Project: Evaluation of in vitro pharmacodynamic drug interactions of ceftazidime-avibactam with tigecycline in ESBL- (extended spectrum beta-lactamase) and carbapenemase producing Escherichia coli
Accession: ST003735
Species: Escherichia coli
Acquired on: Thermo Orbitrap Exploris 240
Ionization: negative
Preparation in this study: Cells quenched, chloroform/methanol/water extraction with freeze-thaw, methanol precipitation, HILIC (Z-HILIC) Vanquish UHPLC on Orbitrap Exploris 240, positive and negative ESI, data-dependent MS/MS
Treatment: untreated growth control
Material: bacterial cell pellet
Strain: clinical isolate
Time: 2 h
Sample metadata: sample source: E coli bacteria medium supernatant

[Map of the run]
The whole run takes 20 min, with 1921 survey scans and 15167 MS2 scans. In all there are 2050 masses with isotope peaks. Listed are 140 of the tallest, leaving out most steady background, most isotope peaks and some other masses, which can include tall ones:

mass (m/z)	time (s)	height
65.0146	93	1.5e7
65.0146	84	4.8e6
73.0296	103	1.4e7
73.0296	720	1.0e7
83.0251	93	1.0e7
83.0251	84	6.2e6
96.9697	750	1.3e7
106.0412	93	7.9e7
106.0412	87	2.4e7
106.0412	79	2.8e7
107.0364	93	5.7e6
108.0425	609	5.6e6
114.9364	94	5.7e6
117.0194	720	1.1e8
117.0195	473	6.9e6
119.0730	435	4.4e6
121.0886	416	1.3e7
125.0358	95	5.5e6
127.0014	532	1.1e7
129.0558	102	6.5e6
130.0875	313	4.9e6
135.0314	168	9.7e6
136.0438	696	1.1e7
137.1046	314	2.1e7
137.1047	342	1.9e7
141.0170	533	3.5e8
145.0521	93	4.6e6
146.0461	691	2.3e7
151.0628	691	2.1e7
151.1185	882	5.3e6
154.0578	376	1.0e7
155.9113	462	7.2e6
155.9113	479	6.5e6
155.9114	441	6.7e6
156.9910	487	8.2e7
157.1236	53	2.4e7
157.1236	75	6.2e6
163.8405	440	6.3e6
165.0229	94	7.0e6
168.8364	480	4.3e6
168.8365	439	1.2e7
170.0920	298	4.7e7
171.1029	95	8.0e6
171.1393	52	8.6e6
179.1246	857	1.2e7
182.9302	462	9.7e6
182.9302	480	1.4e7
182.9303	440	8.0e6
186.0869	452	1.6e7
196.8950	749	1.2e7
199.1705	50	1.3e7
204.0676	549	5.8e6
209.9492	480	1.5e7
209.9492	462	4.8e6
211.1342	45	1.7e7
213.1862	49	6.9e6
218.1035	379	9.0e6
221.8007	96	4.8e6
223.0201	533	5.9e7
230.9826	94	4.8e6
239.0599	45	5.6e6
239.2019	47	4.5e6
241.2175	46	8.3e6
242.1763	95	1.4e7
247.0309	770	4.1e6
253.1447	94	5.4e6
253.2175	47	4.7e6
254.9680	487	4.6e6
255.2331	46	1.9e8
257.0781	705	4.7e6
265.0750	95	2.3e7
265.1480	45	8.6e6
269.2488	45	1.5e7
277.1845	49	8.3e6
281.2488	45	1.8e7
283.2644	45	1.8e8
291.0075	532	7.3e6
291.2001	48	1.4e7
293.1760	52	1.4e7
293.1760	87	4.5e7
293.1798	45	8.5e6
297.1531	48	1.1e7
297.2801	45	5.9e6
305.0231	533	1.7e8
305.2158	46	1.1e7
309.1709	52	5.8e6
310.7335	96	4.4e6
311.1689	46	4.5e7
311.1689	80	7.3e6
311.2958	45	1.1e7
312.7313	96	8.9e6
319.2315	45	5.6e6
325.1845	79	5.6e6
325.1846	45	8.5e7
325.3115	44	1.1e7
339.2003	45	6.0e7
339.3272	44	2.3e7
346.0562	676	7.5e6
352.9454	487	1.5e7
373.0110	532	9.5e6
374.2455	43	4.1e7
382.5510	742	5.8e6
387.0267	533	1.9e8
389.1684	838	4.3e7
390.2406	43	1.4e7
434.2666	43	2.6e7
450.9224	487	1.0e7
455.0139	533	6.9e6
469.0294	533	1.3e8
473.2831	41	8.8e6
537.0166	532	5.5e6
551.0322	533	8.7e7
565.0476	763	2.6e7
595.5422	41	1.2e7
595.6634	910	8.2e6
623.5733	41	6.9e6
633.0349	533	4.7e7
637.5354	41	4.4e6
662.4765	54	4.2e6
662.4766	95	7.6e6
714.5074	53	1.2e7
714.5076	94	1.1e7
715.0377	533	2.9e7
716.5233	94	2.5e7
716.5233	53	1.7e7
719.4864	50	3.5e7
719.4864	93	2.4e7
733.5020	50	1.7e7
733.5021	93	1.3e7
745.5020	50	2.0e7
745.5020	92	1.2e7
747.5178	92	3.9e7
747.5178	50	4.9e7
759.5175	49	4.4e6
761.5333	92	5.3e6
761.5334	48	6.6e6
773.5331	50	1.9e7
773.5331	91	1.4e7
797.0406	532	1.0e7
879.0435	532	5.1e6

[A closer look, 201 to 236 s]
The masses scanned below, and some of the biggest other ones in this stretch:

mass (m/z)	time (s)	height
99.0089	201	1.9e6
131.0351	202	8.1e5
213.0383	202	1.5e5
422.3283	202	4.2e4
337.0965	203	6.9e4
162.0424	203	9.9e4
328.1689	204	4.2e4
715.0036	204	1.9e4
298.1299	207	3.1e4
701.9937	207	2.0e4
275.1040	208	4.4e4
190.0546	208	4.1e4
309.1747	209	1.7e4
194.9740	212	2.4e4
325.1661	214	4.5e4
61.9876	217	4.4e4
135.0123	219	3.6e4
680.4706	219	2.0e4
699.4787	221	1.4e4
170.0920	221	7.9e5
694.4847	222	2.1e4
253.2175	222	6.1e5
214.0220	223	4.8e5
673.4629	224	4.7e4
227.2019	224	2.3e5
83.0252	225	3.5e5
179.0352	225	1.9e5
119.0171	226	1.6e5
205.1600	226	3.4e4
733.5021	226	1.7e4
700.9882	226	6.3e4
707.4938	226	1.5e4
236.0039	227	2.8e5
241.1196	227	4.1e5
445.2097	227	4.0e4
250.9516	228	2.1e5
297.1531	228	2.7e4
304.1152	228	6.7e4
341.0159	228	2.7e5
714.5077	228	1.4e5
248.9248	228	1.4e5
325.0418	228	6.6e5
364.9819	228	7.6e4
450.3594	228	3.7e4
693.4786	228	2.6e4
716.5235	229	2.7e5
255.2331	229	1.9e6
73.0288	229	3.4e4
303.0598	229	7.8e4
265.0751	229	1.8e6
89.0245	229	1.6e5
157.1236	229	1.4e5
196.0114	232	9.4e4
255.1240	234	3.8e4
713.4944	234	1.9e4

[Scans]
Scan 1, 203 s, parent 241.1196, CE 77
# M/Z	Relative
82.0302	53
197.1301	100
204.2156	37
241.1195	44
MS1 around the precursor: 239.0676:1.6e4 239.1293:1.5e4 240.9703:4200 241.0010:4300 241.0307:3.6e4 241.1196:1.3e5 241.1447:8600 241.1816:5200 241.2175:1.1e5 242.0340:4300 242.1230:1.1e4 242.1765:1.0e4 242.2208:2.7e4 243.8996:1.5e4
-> Precursor loses CO2 to 197.1301. Peaks explained: 197.1301 C10H17N2O2-, 82.0302 C4H4NO-. [M-H]- of C11H18N2O4; a weak lead is Pyroglutamylleucine, CC(C)CC(NC(=O)C1CCC(=O)N1)C(=O)O or something close to it. The spectrum may be mixed.

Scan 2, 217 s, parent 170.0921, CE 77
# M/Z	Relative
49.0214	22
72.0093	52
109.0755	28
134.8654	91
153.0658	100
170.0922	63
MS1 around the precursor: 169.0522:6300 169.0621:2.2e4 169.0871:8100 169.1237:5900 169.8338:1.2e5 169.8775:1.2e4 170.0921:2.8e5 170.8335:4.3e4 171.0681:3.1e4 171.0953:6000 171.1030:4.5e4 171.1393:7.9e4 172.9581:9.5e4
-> Precursor loses NH3 to 153.0658.

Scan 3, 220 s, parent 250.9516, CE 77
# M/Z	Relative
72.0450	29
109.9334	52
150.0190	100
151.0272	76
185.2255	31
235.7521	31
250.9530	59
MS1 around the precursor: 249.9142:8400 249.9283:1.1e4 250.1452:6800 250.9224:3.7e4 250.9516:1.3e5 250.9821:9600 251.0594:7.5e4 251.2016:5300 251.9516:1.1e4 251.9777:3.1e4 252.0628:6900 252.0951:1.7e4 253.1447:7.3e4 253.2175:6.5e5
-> Reads as inorganic or metal-containing ion. A better scan would help confirm this.

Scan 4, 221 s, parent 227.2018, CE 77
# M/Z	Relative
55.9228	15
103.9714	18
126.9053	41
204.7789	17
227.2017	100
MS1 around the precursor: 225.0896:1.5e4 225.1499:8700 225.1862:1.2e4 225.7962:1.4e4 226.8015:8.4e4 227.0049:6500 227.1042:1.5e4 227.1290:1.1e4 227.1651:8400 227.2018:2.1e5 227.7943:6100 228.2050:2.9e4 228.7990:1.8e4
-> The ion is C14H27O2-.

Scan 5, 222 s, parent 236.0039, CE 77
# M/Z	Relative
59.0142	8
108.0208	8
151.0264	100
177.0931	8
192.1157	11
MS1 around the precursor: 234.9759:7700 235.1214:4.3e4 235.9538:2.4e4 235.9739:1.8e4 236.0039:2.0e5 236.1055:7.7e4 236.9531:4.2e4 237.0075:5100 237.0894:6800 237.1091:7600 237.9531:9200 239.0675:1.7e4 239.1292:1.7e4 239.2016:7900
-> Unassigned.

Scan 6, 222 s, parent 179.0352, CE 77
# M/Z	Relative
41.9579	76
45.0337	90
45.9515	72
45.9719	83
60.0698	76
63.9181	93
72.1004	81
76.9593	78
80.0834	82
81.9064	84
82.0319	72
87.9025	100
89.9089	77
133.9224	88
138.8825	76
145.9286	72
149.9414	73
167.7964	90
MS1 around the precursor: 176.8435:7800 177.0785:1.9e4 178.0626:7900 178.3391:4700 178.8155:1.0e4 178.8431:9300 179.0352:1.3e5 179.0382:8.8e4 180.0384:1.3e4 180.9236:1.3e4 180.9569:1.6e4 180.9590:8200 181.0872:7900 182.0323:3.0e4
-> Tentative composition C9H7O4-. Some main peaks are unassigned, so the spectrum may be mixed.

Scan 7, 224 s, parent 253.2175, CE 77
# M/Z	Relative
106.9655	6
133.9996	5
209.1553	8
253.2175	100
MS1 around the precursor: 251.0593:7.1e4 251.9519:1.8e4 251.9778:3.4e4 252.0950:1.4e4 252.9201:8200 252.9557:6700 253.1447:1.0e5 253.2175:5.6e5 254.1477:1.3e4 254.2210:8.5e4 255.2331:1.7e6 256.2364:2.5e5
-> The ion is C16H29O2-. May be an in-source fragment.

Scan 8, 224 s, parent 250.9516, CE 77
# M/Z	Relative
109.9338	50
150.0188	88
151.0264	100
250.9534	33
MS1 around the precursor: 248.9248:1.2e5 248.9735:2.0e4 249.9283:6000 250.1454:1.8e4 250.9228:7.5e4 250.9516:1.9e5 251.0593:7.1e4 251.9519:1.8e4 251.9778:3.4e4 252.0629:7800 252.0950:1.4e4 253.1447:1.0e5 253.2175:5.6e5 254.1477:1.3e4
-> Reads as inorganic or metal-containing ion. A better scan would help confirm this.

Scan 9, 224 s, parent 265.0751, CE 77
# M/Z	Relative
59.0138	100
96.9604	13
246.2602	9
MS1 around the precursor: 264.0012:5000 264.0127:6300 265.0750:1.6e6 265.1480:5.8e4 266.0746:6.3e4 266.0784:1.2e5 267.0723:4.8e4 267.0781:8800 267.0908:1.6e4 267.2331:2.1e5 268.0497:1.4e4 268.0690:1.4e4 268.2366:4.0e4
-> Tentative composition C10H17O6S-.

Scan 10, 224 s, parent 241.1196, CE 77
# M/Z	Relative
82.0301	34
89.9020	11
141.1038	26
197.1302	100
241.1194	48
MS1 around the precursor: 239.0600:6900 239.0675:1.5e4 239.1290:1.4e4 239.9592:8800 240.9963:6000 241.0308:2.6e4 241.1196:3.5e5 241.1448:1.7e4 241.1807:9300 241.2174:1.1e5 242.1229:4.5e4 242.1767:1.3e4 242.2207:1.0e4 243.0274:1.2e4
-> Assigned ions: 197.1302 C10H17N2O2-, 141.1038 C7H13N2O-, 82.0301 C4H4NO-. Likely formula C11H18N2O4 ([M-H]-, ion C11H17N2O4-). Likely class: Carboxylic acids and derivatives.
Structure candidates for C11H18N2O4 [M-H]-, most likely first: Pyroglutamylleucine, CC(C)CC(NC(=O)C1CCC(=O)N1)C(=O)O 25%; PyroglutamylIsoleucine, CCC(C)C(NC(=O)C1CCC(=O)N1)C(=O)O 8%; not listed 67%

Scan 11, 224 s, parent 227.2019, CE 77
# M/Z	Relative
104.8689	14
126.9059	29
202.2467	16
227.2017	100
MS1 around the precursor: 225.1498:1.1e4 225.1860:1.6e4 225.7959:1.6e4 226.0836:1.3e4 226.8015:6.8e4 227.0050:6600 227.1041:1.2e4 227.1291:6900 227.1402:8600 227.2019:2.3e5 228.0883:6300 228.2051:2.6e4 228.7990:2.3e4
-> The ion is C14H27O2-.

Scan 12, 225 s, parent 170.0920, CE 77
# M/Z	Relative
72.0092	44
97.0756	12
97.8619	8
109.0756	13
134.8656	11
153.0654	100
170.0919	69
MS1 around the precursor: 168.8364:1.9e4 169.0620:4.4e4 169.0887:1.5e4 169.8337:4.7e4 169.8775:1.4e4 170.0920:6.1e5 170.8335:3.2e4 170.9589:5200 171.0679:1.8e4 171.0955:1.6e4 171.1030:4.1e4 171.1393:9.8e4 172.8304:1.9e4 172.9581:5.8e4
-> Precursor loses NH3 to 153.0654.

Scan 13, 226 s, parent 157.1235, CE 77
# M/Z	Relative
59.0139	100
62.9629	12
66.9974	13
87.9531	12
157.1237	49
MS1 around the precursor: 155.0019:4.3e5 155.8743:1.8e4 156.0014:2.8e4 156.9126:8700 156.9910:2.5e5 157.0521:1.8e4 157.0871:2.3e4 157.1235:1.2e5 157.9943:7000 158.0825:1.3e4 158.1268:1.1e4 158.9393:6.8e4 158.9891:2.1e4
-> Likely formula C9H18O2 ([M-H]-, ion C9H17O2-). The spectrum may be mixed.
Structure candidates for C9H18O2 [M-H]-, most likely first: Heptyl acetate, CCCCCCCOC(C)=O 28%; not listed 72%

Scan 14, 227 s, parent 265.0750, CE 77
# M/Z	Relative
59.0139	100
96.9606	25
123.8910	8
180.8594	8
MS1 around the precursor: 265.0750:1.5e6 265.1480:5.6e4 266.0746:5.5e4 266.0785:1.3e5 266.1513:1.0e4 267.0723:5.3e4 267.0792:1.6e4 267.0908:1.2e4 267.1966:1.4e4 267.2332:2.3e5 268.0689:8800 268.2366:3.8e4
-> The ion is C10H17O6S-. A better scan would help confirm this.

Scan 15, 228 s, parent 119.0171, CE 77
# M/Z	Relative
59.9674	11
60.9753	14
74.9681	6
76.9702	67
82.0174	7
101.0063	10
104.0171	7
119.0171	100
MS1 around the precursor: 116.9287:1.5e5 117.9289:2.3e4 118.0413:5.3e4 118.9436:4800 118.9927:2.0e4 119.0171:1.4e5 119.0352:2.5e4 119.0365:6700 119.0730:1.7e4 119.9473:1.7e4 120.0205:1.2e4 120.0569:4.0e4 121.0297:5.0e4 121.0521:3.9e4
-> Precursor loses H2O to 101.0063, C3H6 to 76.9702. Tentative composition C4H7O2S-. Likely class: Sulfonyls.

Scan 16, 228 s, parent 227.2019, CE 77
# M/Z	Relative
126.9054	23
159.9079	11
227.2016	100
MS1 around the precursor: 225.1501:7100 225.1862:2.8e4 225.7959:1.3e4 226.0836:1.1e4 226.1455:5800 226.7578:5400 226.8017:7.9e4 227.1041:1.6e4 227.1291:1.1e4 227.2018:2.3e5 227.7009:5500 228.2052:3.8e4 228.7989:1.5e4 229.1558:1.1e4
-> The ion is C14H27O2-. A better scan would help confirm this.

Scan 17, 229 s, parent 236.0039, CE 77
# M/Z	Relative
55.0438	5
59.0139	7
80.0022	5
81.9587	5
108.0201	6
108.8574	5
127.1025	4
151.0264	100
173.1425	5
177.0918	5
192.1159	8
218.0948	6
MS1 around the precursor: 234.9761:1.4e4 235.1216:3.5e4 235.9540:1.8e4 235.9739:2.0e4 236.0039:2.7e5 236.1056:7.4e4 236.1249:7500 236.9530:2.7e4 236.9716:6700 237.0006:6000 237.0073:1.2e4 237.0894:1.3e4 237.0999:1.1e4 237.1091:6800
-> No annotation.

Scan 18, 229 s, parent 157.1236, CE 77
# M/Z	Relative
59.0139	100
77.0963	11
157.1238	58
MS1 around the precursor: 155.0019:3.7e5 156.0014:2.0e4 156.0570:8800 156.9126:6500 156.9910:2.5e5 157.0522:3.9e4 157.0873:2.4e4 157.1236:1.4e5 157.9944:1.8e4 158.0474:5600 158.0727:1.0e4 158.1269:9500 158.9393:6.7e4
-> Likely formula C9H18O2 ([M-H]-, ion C9H17O2-). A better scan would help confirm this. The spectrum may be mixed.
Structure candidates for C9H18O2 [M-H]-, most likely first: Heptyl acetate, CCCCCCCOC(C)=O 26%; not listed 74%

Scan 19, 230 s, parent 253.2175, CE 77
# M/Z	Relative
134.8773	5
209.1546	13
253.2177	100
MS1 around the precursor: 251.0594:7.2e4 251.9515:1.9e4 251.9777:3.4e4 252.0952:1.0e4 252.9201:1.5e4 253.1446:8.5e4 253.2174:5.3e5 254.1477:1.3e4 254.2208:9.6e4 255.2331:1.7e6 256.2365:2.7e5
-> Likely formula C16H30O2 ([M-H]-, ion C16H29O2-). A better scan would help confirm this.

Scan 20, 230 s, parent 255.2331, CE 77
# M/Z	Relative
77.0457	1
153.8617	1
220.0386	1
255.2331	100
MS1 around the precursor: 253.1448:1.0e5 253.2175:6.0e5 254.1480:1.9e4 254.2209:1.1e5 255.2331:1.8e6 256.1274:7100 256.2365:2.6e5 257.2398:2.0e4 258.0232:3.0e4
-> The ion is C16H31O2-. May be an in-source fragment.

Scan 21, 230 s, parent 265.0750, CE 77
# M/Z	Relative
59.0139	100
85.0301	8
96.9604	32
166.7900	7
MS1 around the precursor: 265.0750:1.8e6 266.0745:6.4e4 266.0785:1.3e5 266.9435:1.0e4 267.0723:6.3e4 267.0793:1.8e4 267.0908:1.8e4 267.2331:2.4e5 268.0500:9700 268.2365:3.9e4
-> Likely formula C10H18O6S ([M-H]-, ion C10H17O6S-). A better scan would help confirm this.

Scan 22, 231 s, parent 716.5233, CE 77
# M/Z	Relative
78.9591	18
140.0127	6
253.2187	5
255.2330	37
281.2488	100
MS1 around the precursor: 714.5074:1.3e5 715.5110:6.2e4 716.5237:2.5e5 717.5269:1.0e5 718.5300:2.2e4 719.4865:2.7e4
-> PE 16:0_18:1, C39H76NO8P, [M-H]-; phosphatidylethanolamine by its class-specific fragments.

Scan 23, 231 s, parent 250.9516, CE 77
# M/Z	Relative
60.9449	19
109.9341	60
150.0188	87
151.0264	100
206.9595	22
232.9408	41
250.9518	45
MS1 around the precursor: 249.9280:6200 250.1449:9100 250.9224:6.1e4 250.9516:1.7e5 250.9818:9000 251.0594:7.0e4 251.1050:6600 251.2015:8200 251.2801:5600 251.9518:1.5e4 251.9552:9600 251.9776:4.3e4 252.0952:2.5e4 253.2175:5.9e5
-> Reads as inorganic or metal-containing ion. A better scan would help confirm this.

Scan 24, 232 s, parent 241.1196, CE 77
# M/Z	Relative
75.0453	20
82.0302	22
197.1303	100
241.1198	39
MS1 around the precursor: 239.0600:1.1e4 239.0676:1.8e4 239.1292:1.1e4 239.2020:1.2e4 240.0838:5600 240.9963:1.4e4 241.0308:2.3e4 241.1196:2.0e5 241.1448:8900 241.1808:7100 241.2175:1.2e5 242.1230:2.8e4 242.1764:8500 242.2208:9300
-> Likely formula C11H18N2O4 ([M-H]-, ion C11H17N2O4-). Likely class: Carboxylic acids and derivatives.
Structure candidates for C11H18N2O4 [M-H]-, most likely first: Pyroglutamylleucine, CC(C)CC(NC(=O)C1CCC(=O)N1)C(=O)O 20%; not listed 80%

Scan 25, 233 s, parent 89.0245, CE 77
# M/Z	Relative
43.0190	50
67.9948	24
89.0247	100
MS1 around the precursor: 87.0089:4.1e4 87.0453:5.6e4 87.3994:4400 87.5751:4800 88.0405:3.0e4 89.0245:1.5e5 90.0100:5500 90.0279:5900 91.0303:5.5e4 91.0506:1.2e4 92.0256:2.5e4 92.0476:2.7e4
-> The ion is C3H5O3-.

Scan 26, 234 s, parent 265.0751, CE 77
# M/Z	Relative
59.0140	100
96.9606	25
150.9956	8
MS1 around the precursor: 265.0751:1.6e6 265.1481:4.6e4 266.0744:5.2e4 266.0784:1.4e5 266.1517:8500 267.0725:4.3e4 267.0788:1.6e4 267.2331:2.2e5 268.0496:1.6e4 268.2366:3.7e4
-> Likely formula C10H18O6S ([M-H]-, ion C10H17O6S-).

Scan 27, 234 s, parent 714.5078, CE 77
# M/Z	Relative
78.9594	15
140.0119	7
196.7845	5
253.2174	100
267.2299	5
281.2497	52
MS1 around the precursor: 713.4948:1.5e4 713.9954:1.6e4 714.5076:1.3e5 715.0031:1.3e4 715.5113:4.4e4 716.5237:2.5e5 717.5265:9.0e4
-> Level 3: PE 16:1_18:1 | C39H74NO8P | [M-H]-.

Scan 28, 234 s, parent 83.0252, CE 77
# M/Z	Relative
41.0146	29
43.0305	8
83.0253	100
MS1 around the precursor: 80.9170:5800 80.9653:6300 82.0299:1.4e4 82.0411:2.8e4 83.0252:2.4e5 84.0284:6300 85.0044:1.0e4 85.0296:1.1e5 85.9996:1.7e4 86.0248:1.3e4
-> The ion is C3H3N2O-.

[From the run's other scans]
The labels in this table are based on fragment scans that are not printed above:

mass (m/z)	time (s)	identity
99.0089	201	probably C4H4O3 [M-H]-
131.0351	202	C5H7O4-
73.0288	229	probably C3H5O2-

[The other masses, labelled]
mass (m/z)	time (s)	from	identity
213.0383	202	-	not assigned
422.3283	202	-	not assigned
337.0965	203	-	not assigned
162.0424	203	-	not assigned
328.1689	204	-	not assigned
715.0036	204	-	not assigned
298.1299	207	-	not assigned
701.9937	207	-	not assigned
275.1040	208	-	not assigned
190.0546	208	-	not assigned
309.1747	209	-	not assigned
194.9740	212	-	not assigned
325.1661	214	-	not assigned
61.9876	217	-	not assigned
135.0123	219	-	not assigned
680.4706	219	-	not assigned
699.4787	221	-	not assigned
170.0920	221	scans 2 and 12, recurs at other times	not assigned (perhaps background, or a peak's tail)
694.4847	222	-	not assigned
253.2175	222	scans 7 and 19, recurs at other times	probably C16H30O2 [M-H]- (perhaps background, or a peak's tail)
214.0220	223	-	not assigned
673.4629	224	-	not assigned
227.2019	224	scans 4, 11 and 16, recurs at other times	probably C14H27O2- (perhaps background, or a peak's tail)
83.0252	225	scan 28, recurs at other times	C3H3N2O- (perhaps background, or a peak's tail)
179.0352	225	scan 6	tentatively C9H7O4- (the spectrum may be mixed)
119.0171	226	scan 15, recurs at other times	tentatively C4H7O2S- (perhaps background, or a peak's tail)
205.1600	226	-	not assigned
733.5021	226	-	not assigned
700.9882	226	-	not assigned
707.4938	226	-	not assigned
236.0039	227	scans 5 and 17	not assigned
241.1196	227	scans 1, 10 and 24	tentatively Pyroglutamylleucine or an isomer, C11H18N2O4 [M-H]- (the spectrum may be mixed)
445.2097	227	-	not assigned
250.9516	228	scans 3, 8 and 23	probably an inorganic or metal-containing ion
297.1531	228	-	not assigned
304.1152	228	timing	probably [M+NO3]- of the molecule that gives 241.1196 (tentatively Pyroglutamylleucine or an isomer)
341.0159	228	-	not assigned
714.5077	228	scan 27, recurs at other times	PE 16:1_18:1, C39H74NO8P [M-H]- (perhaps background, or a peak's tail)
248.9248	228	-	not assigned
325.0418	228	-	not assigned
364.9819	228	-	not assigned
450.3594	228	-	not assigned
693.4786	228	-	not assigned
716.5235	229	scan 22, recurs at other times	PE 16:0_18:1, C39H76NO8P [M-H]- (perhaps background, or a peak's tail)
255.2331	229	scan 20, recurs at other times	probably C16H31O2- (perhaps background, or a peak's tail)
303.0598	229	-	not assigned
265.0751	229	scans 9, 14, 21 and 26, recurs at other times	probably C10H18O6S [M-H]- (perhaps background, or a peak's tail)
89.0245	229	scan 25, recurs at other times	C3H5O3- (perhaps background, or a peak's tail)
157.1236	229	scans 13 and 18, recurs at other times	probably C9H18O2 [M-H]- (the spectrum may be mixed) (perhaps background, or a peak's tail)
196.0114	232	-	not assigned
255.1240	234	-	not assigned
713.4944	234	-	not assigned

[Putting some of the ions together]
- At 227 s, 2 masses probably come from one molecule, tentatively Pyroglutamylleucine or an isomer (C11H18N2O4): 241.1196 [M-H]- and 304.1152 [M+NO3]-.